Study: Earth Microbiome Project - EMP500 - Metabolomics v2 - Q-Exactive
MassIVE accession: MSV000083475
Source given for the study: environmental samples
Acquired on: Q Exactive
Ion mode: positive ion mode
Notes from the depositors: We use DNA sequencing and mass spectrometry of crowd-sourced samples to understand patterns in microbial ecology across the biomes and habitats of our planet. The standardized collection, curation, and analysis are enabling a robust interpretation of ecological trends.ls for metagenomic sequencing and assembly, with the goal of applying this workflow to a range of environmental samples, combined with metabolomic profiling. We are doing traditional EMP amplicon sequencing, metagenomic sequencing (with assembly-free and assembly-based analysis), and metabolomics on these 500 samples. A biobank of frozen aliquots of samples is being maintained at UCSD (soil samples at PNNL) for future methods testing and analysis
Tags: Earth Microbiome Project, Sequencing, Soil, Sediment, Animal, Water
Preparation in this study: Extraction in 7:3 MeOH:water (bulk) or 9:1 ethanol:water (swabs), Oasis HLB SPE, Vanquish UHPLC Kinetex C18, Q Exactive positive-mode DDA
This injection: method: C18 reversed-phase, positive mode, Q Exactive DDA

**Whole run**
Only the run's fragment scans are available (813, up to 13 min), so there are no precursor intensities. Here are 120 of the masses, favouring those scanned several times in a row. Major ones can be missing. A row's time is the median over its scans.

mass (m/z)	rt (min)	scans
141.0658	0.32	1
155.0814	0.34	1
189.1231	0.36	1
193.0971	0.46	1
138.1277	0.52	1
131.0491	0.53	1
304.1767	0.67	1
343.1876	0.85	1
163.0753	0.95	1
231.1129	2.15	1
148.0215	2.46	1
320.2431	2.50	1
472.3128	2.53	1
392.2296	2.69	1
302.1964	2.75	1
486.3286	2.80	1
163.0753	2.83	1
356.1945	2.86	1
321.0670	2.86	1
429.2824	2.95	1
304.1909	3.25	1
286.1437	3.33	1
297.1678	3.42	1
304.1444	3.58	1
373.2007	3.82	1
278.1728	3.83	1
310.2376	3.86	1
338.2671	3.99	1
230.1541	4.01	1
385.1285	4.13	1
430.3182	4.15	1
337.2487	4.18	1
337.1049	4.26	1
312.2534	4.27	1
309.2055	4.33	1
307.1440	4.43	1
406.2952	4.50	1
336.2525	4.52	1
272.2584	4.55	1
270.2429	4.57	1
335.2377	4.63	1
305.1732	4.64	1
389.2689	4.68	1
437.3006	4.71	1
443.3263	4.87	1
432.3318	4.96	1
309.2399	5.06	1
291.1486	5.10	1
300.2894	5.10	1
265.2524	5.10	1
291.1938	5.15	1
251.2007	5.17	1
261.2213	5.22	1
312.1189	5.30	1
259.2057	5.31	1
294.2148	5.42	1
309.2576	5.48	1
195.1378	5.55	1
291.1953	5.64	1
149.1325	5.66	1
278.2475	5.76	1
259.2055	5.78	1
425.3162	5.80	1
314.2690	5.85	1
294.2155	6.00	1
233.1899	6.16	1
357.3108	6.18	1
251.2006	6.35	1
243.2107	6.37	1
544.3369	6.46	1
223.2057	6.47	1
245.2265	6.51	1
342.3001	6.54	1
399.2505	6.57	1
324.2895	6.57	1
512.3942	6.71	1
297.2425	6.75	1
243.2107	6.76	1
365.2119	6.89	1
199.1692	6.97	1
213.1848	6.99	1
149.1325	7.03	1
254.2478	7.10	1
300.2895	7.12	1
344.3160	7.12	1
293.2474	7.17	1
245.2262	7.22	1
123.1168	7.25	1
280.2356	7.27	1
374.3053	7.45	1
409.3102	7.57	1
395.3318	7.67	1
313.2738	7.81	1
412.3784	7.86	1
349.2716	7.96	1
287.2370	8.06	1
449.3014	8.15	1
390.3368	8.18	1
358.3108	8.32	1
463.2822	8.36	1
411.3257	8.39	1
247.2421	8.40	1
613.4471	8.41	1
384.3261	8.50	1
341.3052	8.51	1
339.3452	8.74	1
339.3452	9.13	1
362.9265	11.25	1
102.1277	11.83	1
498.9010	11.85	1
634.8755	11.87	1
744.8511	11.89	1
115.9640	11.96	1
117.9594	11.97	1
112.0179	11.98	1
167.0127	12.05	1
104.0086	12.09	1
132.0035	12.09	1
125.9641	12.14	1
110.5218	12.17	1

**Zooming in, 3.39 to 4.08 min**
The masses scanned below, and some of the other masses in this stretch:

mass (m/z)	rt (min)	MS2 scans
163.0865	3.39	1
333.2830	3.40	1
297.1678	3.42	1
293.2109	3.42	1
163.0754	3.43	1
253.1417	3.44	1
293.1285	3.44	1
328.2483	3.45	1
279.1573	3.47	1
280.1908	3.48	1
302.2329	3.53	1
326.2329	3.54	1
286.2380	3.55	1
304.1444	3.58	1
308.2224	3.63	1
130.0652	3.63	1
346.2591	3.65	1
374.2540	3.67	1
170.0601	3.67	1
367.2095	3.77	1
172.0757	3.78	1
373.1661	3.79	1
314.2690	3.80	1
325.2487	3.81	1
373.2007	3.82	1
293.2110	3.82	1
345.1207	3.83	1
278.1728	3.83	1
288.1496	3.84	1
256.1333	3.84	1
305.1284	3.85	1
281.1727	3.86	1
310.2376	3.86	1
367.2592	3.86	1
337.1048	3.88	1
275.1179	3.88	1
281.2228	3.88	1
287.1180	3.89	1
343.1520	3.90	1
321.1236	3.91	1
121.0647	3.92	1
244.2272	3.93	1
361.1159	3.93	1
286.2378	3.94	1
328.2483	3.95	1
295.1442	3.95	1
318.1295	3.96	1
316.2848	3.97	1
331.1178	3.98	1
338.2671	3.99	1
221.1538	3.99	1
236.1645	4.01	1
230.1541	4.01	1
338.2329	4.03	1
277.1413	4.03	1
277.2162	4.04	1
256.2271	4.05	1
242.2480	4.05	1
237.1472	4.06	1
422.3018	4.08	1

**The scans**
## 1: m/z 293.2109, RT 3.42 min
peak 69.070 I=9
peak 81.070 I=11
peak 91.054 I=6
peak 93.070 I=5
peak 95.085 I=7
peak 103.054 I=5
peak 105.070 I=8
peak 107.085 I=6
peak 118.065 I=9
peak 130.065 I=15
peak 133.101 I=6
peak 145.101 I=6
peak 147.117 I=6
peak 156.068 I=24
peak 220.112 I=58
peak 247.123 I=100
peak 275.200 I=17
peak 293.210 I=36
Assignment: Best ion formula, uncertain: C18H29O3+.

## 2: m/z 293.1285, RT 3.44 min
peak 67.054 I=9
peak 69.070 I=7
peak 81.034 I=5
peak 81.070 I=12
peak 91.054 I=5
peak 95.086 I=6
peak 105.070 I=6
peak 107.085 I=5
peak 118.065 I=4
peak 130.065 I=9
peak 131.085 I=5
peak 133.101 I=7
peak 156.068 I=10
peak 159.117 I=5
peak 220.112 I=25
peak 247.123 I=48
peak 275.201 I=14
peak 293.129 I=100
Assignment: Ion formula C18H17N2O2+; adduct and structure open.
Annotated peaks:
  67.054 C5H7+
  69.070 C5H9+
  81.034 C5H5O+
  81.070 C6H9+
  91.054 C7H7+
  95.086 C7H11+
  105.070 C8H9+
  107.085 C8H11+
  118.065 C8H8N+
  130.065 C9H8N+
  131.085 C10H11+
  133.101 C10H13+
  156.068 C10H8N2+•
  220.112 C16H14N+
  247.123 C17H15N2+
  293.129 C18H17N2O2+ precursor
Structure candidates for C18H16N2O2 [M+H]+, most likely first:
  17% O=C(O)C1Cc2c([nH]c3ccccc23)C(c2ccccc2)N1
  4% 2-(1H-indol-3-ylmethylideneamino)-3-phenylpropanoic acid, O=C(O)C(Cc1ccccc1)N=Cc1c[nH]c2ccccc12
  79% none of these

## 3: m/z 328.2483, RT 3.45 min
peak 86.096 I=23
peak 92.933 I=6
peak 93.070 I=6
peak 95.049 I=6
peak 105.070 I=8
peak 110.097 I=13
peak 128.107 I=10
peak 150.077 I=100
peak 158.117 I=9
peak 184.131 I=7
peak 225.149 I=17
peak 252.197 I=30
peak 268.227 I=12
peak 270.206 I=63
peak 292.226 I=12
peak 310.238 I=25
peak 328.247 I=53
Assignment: Ion C18H34NO4+, likely [M+H]+ of C18H33NO4; structure open. This scan alone may not settle the call.
Annotated peaks:
  86.096 C5H12N+
  93.070 C7H9+
  95.049 C6H7O+
  105.070 C8H9+
  110.097 C7H12N+
  128.107 C7H14NO+
  158.117 C8H16NO2+
  225.149 C13H21O3+
  252.197 C15H26NO2+
  268.227 C16H30NO2+
  270.206 C15H28NO3+
  310.238 C18H32NO3+
  328.247 C18H34NO4+ precursor

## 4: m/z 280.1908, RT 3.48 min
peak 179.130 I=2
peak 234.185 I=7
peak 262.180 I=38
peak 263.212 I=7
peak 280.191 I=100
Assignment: Ion C16H26NO3+, likely [M+H]+ of C16H25NO3; structure open.
Annotated peaks:
  234.185 C15H24NO+
  262.180 C16H24NO2+
  280.191 C16H26NO3+ precursor

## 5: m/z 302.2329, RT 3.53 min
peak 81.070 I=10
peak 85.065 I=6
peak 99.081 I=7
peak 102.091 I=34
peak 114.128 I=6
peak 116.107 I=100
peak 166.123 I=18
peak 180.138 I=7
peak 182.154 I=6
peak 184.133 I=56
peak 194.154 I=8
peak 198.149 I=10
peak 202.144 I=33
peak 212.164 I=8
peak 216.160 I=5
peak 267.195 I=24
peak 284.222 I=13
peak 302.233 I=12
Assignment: Ion formula C16H32NO4+; adduct and structure open.
Annotated peaks:
  81.070 C6H9+
  85.065 C5H9O+
  99.081 C6H11O+
  102.091 C5H12NO+
  114.128 C7H16N+
  116.107 C6H14NO+
  166.123 C10H16NO+
  182.154 C11H20NO+
  184.133 C10H18NO2+
  198.149 C11H20NO2+
  202.144 C10H20NO3+
  212.164 C12H22NO2+
  216.160 C11H22NO3+
  267.195 C16H27O3+
  284.222 C16H30NO3+
  302.233 C16H32NO4+ precursor

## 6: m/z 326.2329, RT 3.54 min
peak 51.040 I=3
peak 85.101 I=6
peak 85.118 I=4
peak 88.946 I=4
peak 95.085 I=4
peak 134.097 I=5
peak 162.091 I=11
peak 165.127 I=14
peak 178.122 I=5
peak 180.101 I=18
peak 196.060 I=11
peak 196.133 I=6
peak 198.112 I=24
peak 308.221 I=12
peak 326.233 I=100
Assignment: Ion formula C18H32NO4+; adduct and structure open.
Annotated peaks:
  85.101 C6H13+
  95.085 C7H11+
  134.097 C9H12N+
  162.091 C10H12NO+
  165.127 C11H17O+
  178.122 C11H16NO+
  180.101 C10H14NO2+
  196.133 C11H18NO2+
  198.112 C10H16NO3+
  308.221 C18H30NO3+
  326.233 C18H32NO4+ precursor

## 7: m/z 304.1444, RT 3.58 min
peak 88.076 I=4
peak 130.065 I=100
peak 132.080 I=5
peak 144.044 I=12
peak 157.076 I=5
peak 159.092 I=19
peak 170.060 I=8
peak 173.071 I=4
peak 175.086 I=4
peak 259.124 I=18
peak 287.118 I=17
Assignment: Ion C19H18N3O+, likely [M+H]+ of C19H17N3O; structure open.
Annotated peaks:
  88.076 C4H10NO+
  130.065 C9H8N+
  132.080 C9H10N+
  144.044 C9H6NO+
  157.076 C10H9N2+
  159.092 C10H11N2+
  170.060 C11H8NO+
  173.071 C10H9N2O+
  175.086 C10H11N2O+
  259.124 C18H15N2+
  287.118 C19H15N2O+

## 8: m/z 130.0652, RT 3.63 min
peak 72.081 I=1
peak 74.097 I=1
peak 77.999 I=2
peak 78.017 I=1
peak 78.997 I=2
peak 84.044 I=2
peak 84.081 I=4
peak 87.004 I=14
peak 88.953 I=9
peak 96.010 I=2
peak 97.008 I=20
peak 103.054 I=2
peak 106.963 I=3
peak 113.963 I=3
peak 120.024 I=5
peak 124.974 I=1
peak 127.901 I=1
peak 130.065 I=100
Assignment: Ion formula C9H8N+; adduct and structure open. This scan alone may not settle the call.

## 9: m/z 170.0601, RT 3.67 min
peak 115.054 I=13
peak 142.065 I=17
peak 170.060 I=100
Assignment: Ion formula C11H8NO+; adduct and structure open.
Annotated peaks:
  115.054 C9H7+
  142.065 C10H8N+
  170.060 C11H8NO+ precursor
Structure candidates, most likely first:
  13% 3-amino-2-naphthoic acid, Nc1cc2ccccc2cc1C(=O)O as [M+H-H2O]+
  4% Indoleacrylic acid, O=C(O)C=Cc1c[nH]c2ccccc12 as [M+H-H2O]+
  4% pyrrolo[1,2-a]indol-4-one, O=C1c2ccccc2-n2cccc21 as [M+H]+
  3% 2H-indeno[1,2-c]pyrrol-4-one, O=C1c2ccccc2-c2c[nH]cc21 as [M+H]+
  3% 1H-indeno[1,2-b]pyrrol-4-one, O=C1c2ccccc2-c2[nH]ccc21 as [M+H]+
  73% none of these

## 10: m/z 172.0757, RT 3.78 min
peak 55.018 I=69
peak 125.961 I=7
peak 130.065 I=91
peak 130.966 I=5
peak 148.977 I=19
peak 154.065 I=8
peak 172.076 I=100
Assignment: Tentatively Indole-3-propionic acid, O=C(O)CCc1c[nH]c2ccccc12 (C11H11NO2, [M+H-H2O]+). Likely class: Indoles and derivatives.
Annotated peaks:
  55.018 C3H3O+
  130.065 C9H8N+
  154.065 C11H8N+
  172.076 C11H10NO+ precursor
Structure candidates for C11H11NO2 [M+H-H2O]+, most likely first:
  54% Indole-3-propionic acid, O=C(O)CCc1c[nH]c2ccccc12
  46% none of these

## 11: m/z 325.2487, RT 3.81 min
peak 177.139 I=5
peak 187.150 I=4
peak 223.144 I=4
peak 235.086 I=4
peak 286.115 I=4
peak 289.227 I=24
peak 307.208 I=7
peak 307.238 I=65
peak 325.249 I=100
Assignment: Ion C18H33N2O3+, likely [M+H]+ of C18H32N2O3; structure open.
Annotated peaks:
  177.139 C11H17N2+
  223.144 C12H19N2O2+
  289.227 C18H29N2O+
  307.238 C18H31N2O2+
  325.249 C18H33N2O3+ precursor

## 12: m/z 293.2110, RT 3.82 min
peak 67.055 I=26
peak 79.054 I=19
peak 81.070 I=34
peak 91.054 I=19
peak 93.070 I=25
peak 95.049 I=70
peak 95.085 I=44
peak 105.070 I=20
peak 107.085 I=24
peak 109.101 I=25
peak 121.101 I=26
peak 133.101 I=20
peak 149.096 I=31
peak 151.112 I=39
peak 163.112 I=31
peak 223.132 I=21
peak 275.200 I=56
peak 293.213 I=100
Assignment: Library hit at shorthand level: FA 18:3;O2 | C18H30O4 | [M+H-H2O]+.
Annotated peaks:
  67.055 C5H7+
  79.054 C6H7+
  81.070 C6H9+
  91.054 C7H7+
  93.070 C7H9+
  95.049 C6H7O+
  95.085 C7H11+
  105.070 C8H9+
  107.085 C8H11+
  109.101 C8H13+
  133.101 C10H13+
  149.096 C10H13O+
  163.112 C11H15O+
  223.132 C13H19O3+
  275.200 C18H27O2+
  293.213 C18H29O3+ precursor

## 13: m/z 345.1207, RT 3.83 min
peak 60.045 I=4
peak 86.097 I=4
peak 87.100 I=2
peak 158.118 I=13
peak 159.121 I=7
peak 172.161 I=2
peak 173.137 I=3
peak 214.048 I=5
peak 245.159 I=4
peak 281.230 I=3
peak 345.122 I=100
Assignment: Low-mass fragments fit 158.118 C8H16NO2+, 86.097 C5H12N+, 60.045 C2H6NO+. Often a marker: 86.097 (leucine or isoleucine immonium); isomers are possible.

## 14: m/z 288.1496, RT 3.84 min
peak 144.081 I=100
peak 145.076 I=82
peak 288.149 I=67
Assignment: Ion C19H18N3+, likely [M+H]+ of C19H17N3; structure open.
Annotated peaks:
  144.081 C10H10N+
  145.076 C9H9N2+
  288.149 C19H18N3+ precursor

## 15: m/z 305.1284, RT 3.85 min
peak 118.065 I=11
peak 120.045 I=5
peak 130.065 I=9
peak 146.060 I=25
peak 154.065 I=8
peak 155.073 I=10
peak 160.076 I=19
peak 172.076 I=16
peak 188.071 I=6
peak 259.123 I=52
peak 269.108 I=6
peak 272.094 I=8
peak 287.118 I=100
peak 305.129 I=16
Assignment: Ion C19H17N2O2+, likely [M+H]+ of C19H16N2O2; structure open.
Annotated peaks:
  118.065 C8H8N+
  120.045 C7H6NO+
  130.065 C9H8N+
  146.060 C9H8NO+
  154.065 C11H8N+
  160.076 C10H10NO+
  172.076 C11H10NO+
  188.071 C11H10NO2+
  259.123 C18H15N2+
  269.108 C19H13N2+
  287.118 C19H15N2O+
  305.129 C19H17N2O2+ precursor
Structure candidates for C19H16N2O2 [M+H]+, most likely first:
  18% 3-[3-hydroxy-1-(1H-indol-3-yl)propylidene]-1H-indol-2-one, O=C1Nc2ccccc2C1=C(CCO)c1c[nH]c2ccccc12
  10% CC1(O)C(=Cc2c[nH]c3ccccc23)C(=O)Nc2ccccc21
  72% none of these

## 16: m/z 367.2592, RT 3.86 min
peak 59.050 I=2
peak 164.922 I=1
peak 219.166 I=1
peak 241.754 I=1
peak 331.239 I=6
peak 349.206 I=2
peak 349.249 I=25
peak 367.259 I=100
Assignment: Ion C20H35N2O4+, likely [M+H]+ of C20H34N2O4; structure open.
Annotated peaks:
  59.050 C3H7O+
  349.249 C20H33N2O3+
  367.259 C20H35N2O4+ precursor
Structure candidates for C20H34N2O4 [M+H]+, most likely first:
  46% CCCCCCC1CCC2(NC(=O)NC2=O)C1CCCCCCC(=O)O
  54% none of these

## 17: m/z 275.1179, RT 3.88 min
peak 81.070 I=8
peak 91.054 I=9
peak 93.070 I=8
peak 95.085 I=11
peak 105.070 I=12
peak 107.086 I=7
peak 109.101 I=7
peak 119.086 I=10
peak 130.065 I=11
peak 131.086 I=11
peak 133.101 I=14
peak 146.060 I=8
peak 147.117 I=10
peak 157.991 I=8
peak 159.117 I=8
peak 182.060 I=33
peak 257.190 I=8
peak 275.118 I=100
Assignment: Candidate ion formulas, none certain: C18H15N2O+, score 0.66. If right, neutral C18H14N2O, [M+H]+. Under C18H15N2O+: peaks explained: 182.060 C12H8NO+, 146.060 C9H8NO+, 131.086 C10H11+, 130.065 C9H8N+, 105.070 C8H9+, 93.070 C7H9+, 91.054 C7H7+, 81.070 C6H9+.

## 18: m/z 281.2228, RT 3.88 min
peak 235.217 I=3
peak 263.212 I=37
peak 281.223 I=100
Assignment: Ion C16H29N2O2+, likely [M+H]+ of C16H28N2O2; structure open.
Annotated peaks:
  235.217 C15H27N2+
  263.212 C16H27N2O+
  281.223 C16H29N2O2+ precursor

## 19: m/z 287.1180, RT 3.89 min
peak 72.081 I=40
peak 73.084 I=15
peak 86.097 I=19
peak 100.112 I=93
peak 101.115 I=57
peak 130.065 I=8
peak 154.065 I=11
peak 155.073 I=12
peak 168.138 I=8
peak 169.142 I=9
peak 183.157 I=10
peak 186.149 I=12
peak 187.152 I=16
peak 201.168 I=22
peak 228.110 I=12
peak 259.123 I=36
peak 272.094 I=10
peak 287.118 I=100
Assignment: Ion formula C19H15N2O+; adduct and structure open. Another ion of the same compound would help confirm this.

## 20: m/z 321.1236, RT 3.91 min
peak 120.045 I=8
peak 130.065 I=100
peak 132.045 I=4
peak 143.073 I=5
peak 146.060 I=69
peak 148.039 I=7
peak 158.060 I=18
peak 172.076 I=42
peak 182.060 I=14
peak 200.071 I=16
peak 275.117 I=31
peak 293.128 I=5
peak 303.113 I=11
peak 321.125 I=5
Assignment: Ion C19H17N2O3+, likely [M+H]+ of C19H16N2O3; structure open.
Annotated peaks:
  120.045 C7H6NO+
  130.065 C9H8N+
  132.045 C8H6NO+
  146.060 C9H8NO+
  148.039 C8H6NO2+
  158.060 C10H8NO+
  172.076 C11H10NO+
  182.060 C12H8NO+
  200.071 C12H10NO2+
  275.117 C18H15N2O+
  293.128 C18H17N2O2+
  303.113 C19H15N2O2+
  321.125 C19H17N2O3+ precursor
Structure candidates for C19H16N2O3 [M+H]+, most likely first:
  10% O=C(CC1C(=O)Nc2ccccc21)CC1C(=O)Nc2ccccc21
  5% 3-[2-(1H-indol-3-yl)-3-oxo-1H-indol-2-yl]propanoic acid, O=C(O)CCC1(c2c[nH]c3ccccc23)Nc2ccccc2C1=O
  3% O=C(Cc1c[nH]c2ccccc12)CC1(O)C(=O)Nc2ccccc21 (in silico)
  82% none of these

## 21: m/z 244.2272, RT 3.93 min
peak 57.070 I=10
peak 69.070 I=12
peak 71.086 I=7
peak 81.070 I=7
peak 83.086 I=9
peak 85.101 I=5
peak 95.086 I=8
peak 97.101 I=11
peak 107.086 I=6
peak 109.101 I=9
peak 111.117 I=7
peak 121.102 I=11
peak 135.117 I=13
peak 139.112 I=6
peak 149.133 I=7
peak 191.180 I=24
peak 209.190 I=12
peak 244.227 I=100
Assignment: Ion formula C14H30NO2+; adduct and structure open.
Annotated peaks:
  57.070 C4H9+
  69.070 C5H9+
  71.086 C5H11+
  81.070 C6H9+
  83.086 C6H11+
  85.101 C6H13+
  95.086 C7H11+
  97.101 C7H13+
  107.086 C8H11+
  109.101 C8H13+
  111.117 C8H15+
  149.133 C11H17+
  191.180 C14H23+
  209.190 C14H25O+
  244.227 C14H30NO2+ precursor

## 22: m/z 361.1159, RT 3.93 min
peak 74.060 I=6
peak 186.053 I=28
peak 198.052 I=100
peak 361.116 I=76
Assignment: Candidate ion formulas, none certain: C14H22N2O7P+, score 0.64. If right, neutral C14H21N2O7P, [M+H]+. Under C14H22N2O7P+: fragment formulas: 198.052 C5H13NO5P+, 186.053 C4H13NO5P+, 74.060 C3H8NO+.

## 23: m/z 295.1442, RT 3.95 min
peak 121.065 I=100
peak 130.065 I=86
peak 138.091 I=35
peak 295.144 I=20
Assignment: Ion formula C18H19N2O2+; adduct and structure open. Likely class: Indoles and derivatives.
Annotated peaks:
  121.065 C8H9O+
  130.065 C9H8N+
  138.091 C8H12NO+
  295.144 C18H19N2O2+ precursor

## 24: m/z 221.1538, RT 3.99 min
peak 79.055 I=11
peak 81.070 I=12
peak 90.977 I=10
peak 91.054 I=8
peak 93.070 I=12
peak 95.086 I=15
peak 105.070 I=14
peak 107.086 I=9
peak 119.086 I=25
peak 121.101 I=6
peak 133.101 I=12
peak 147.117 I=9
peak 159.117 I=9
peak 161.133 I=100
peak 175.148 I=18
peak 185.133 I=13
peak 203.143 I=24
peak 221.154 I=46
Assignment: Ion C14H21O2+, likely [M+H]+ of C14H20O2; structure open.
Annotated peaks:
  79.055 C6H7+
  81.070 C6H9+
  91.054 C7H7+
  93.070 C7H9+
  95.086 C7H11+
  105.070 C8H9+
  107.086 C8H11+
  119.086 C9H11+
  133.101 C10H13+
  147.117 C11H15+
  159.117 C12H15+
  161.133 C12H17+
  175.148 C13H19+
  185.133 C14H17+
  203.143 C14H19O+
  221.154 C14H21O2+ precursor

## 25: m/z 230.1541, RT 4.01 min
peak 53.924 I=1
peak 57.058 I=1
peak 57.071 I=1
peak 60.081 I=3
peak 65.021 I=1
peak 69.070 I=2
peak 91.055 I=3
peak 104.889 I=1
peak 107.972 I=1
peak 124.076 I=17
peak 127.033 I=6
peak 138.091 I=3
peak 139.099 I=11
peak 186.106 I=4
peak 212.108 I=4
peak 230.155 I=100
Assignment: Ion C15H20NO+, likely [M+H]+ of C15H19NO; structure open.
Annotated peaks:
  57.071 C4H9+
  60.081 C3H10N+
  69.070 C5H9+
  91.055 C7H7+
  124.076 C7H10NO+
  138.091 C8H12NO+
  230.155 C15H20NO+ precursor

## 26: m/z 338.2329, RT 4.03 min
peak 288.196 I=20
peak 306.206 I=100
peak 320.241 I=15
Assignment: Tentatively CCCCCC(O)C=Cc1ocnc1CCCCCCC(=O)OC (C19H31NO4, [M+H]+).
Annotated peaks:
  288.196 C18H26NO2+
  306.206 C18H28NO3+
Structure candidates for C19H31NO4 [M+H]+, most likely first:
  50% CCCCCC(O)C=Cc1ocnc1CCCCCCC(=O)OC
  50% none of these

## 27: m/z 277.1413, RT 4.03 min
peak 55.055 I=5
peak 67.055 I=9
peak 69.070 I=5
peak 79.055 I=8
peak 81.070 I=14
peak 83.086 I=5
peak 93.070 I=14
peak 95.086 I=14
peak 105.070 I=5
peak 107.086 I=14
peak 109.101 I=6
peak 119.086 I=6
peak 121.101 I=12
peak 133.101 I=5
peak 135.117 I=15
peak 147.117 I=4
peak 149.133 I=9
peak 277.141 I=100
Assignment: Ion C14H22NaO4+, likely [M+Na]+ of C14H22O4; structure open.
Annotated peaks:
  55.055 C4H7+
  67.055 C5H7+
  69.070 C5H9+
  79.055 C6H7+
  81.070 C6H9+
  83.086 C6H11+
  93.070 C7H9+
  95.086 C7H11+
  105.070 C8H9+
  107.086 C8H11+
  109.101 C8H13+
  119.086 C9H11+
  133.101 C10H13+
  135.117 C10H15+
  147.117 C11H15+
  149.133 C11H17+
  277.141 C14H22NaO4+ precursor

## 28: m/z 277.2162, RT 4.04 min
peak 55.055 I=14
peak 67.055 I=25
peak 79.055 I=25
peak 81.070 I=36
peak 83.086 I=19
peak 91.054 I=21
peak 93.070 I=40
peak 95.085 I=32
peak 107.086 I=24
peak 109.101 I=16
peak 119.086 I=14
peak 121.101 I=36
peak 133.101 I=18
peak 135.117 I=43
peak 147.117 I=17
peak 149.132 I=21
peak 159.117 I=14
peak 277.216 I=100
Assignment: Ion formula C18H29O2+; adduct and structure open.
Annotated peaks:
  55.055 C4H7+
  67.055 C5H7+
  79.055 C6H7+
  81.070 C6H9+
  83.086 C6H11+
  91.054 C7H7+
  93.070 C7H9+
  95.085 C7H11+
  107.086 C8H11+
  109.101 C8H13+
  119.086 C9H11+
  133.101 C10H13+
  135.117 C10H15+
  147.117 C11H15+
  149.132 C11H17+
  159.117 C12H15+
  277.216 C18H29O2+ precursor

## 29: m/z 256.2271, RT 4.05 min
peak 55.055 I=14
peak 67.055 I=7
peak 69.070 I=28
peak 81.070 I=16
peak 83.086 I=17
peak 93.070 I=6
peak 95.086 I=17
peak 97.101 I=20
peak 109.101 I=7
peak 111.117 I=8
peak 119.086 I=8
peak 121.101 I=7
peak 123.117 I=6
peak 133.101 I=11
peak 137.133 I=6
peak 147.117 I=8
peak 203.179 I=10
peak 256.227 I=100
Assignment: Ion formula C15H30NO2+; adduct and structure open.
Annotated peaks:
  55.055 C4H7+
  67.055 C5H7+
  69.070 C5H9+
  81.070 C6H9+
  83.086 C6H11+
  93.070 C7H9+
  95.086 C7H11+
  97.101 C7H13+
  109.101 C8H13+
  111.117 C8H15+
  119.086 C9H11+
  123.117 C9H15+
  133.101 C10H13+
  137.133 C10H17+
  203.179 C15H23+
  256.227 C15H30NO2+ precursor

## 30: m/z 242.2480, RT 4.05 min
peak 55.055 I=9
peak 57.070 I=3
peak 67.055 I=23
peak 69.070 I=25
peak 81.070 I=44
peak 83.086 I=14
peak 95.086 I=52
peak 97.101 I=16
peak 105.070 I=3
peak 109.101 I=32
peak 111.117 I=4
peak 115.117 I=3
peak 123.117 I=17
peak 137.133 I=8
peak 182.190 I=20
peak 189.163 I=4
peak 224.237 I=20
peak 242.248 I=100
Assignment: Ion C15H32NO+, likely [M+H]+ of C15H31NO; structure open.
Annotated peaks:
  55.055 C4H7+
  57.070 C4H9+
  67.055 C5H7+
  69.070 C5H9+
  81.070 C6H9+
  83.086 C6H11+
  95.086 C7H11+
  97.101 C7H13+
  109.101 C8H13+
  111.117 C8H15+
  123.117 C9H15+
  182.190 C12H24N+
  224.237 C15H30N+
  242.248 C15H32NO+ precursor

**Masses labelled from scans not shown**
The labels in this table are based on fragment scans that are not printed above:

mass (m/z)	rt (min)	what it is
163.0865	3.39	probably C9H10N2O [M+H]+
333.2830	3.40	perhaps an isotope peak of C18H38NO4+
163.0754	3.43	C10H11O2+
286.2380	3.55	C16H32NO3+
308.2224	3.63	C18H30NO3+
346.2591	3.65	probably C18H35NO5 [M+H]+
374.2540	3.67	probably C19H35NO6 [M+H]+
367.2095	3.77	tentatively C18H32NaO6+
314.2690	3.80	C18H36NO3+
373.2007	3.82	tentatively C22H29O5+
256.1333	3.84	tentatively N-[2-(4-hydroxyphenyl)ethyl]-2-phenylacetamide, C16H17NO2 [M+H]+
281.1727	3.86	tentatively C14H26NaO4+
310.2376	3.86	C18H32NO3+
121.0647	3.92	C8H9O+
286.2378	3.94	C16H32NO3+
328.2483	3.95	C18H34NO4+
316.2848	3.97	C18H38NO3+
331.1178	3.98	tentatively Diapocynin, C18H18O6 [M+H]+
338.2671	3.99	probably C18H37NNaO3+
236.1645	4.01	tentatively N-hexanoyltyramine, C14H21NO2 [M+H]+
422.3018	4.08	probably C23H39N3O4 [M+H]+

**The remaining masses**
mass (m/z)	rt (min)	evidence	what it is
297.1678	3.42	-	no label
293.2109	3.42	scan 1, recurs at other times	tentatively C18H29O3+ (perhaps background, or a peak's tail)
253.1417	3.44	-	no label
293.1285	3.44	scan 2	C18H17N2O2+
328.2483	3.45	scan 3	probably C18H33NO4 [M+H]+
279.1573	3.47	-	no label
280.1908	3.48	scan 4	probably C16H25NO3 [M+H]+
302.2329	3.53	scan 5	C16H32NO4+
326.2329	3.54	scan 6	C18H32NO4+
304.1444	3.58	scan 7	probably C19H17N3O [M+H]+
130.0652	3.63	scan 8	probably C9H8N+
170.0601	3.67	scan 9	C11H8NO+
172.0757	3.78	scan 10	tentatively Indole-3-propionic acid, C11H11NO2 [M+H-H2O]+
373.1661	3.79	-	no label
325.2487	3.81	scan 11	probably C18H32N2O3 [M+H]+
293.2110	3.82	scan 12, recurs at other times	putatively FA 18:3;O2, C18H30O4 [M+H-H2O]+ (perhaps background, or a peak's tail)
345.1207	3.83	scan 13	no label
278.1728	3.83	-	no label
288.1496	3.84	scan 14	probably C19H17N3 [M+H]+
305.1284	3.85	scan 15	probably C19H16N2O2 [M+H]+
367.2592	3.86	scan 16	probably C20H34N2O4 [M+H]+
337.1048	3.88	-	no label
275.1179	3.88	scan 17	no label
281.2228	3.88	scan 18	probably C16H28N2O2 [M+H]+
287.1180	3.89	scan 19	probably C19H15N2O+
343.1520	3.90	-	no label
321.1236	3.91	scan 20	probably C19H16N2O3 [M+H]+
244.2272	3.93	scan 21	C14H30NO2+
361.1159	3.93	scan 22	no label
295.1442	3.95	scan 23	C18H19N2O2+
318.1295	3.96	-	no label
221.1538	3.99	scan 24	probably C14H20O2 [M+H]+
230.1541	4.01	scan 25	probably C15H19NO [M+H]+
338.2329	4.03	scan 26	tentatively CCCCCC(O)C=Cc1ocnc1CCCCCCC(=O)OC, C19H31NO4 [M+H]+
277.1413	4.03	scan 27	probably C14H22O4 [M+Na]+
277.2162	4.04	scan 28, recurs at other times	C18H29O2+ (perhaps background, or a peak's tail)
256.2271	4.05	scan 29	C15H30NO2+
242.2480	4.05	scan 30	probably C15H31NO [M+H]+
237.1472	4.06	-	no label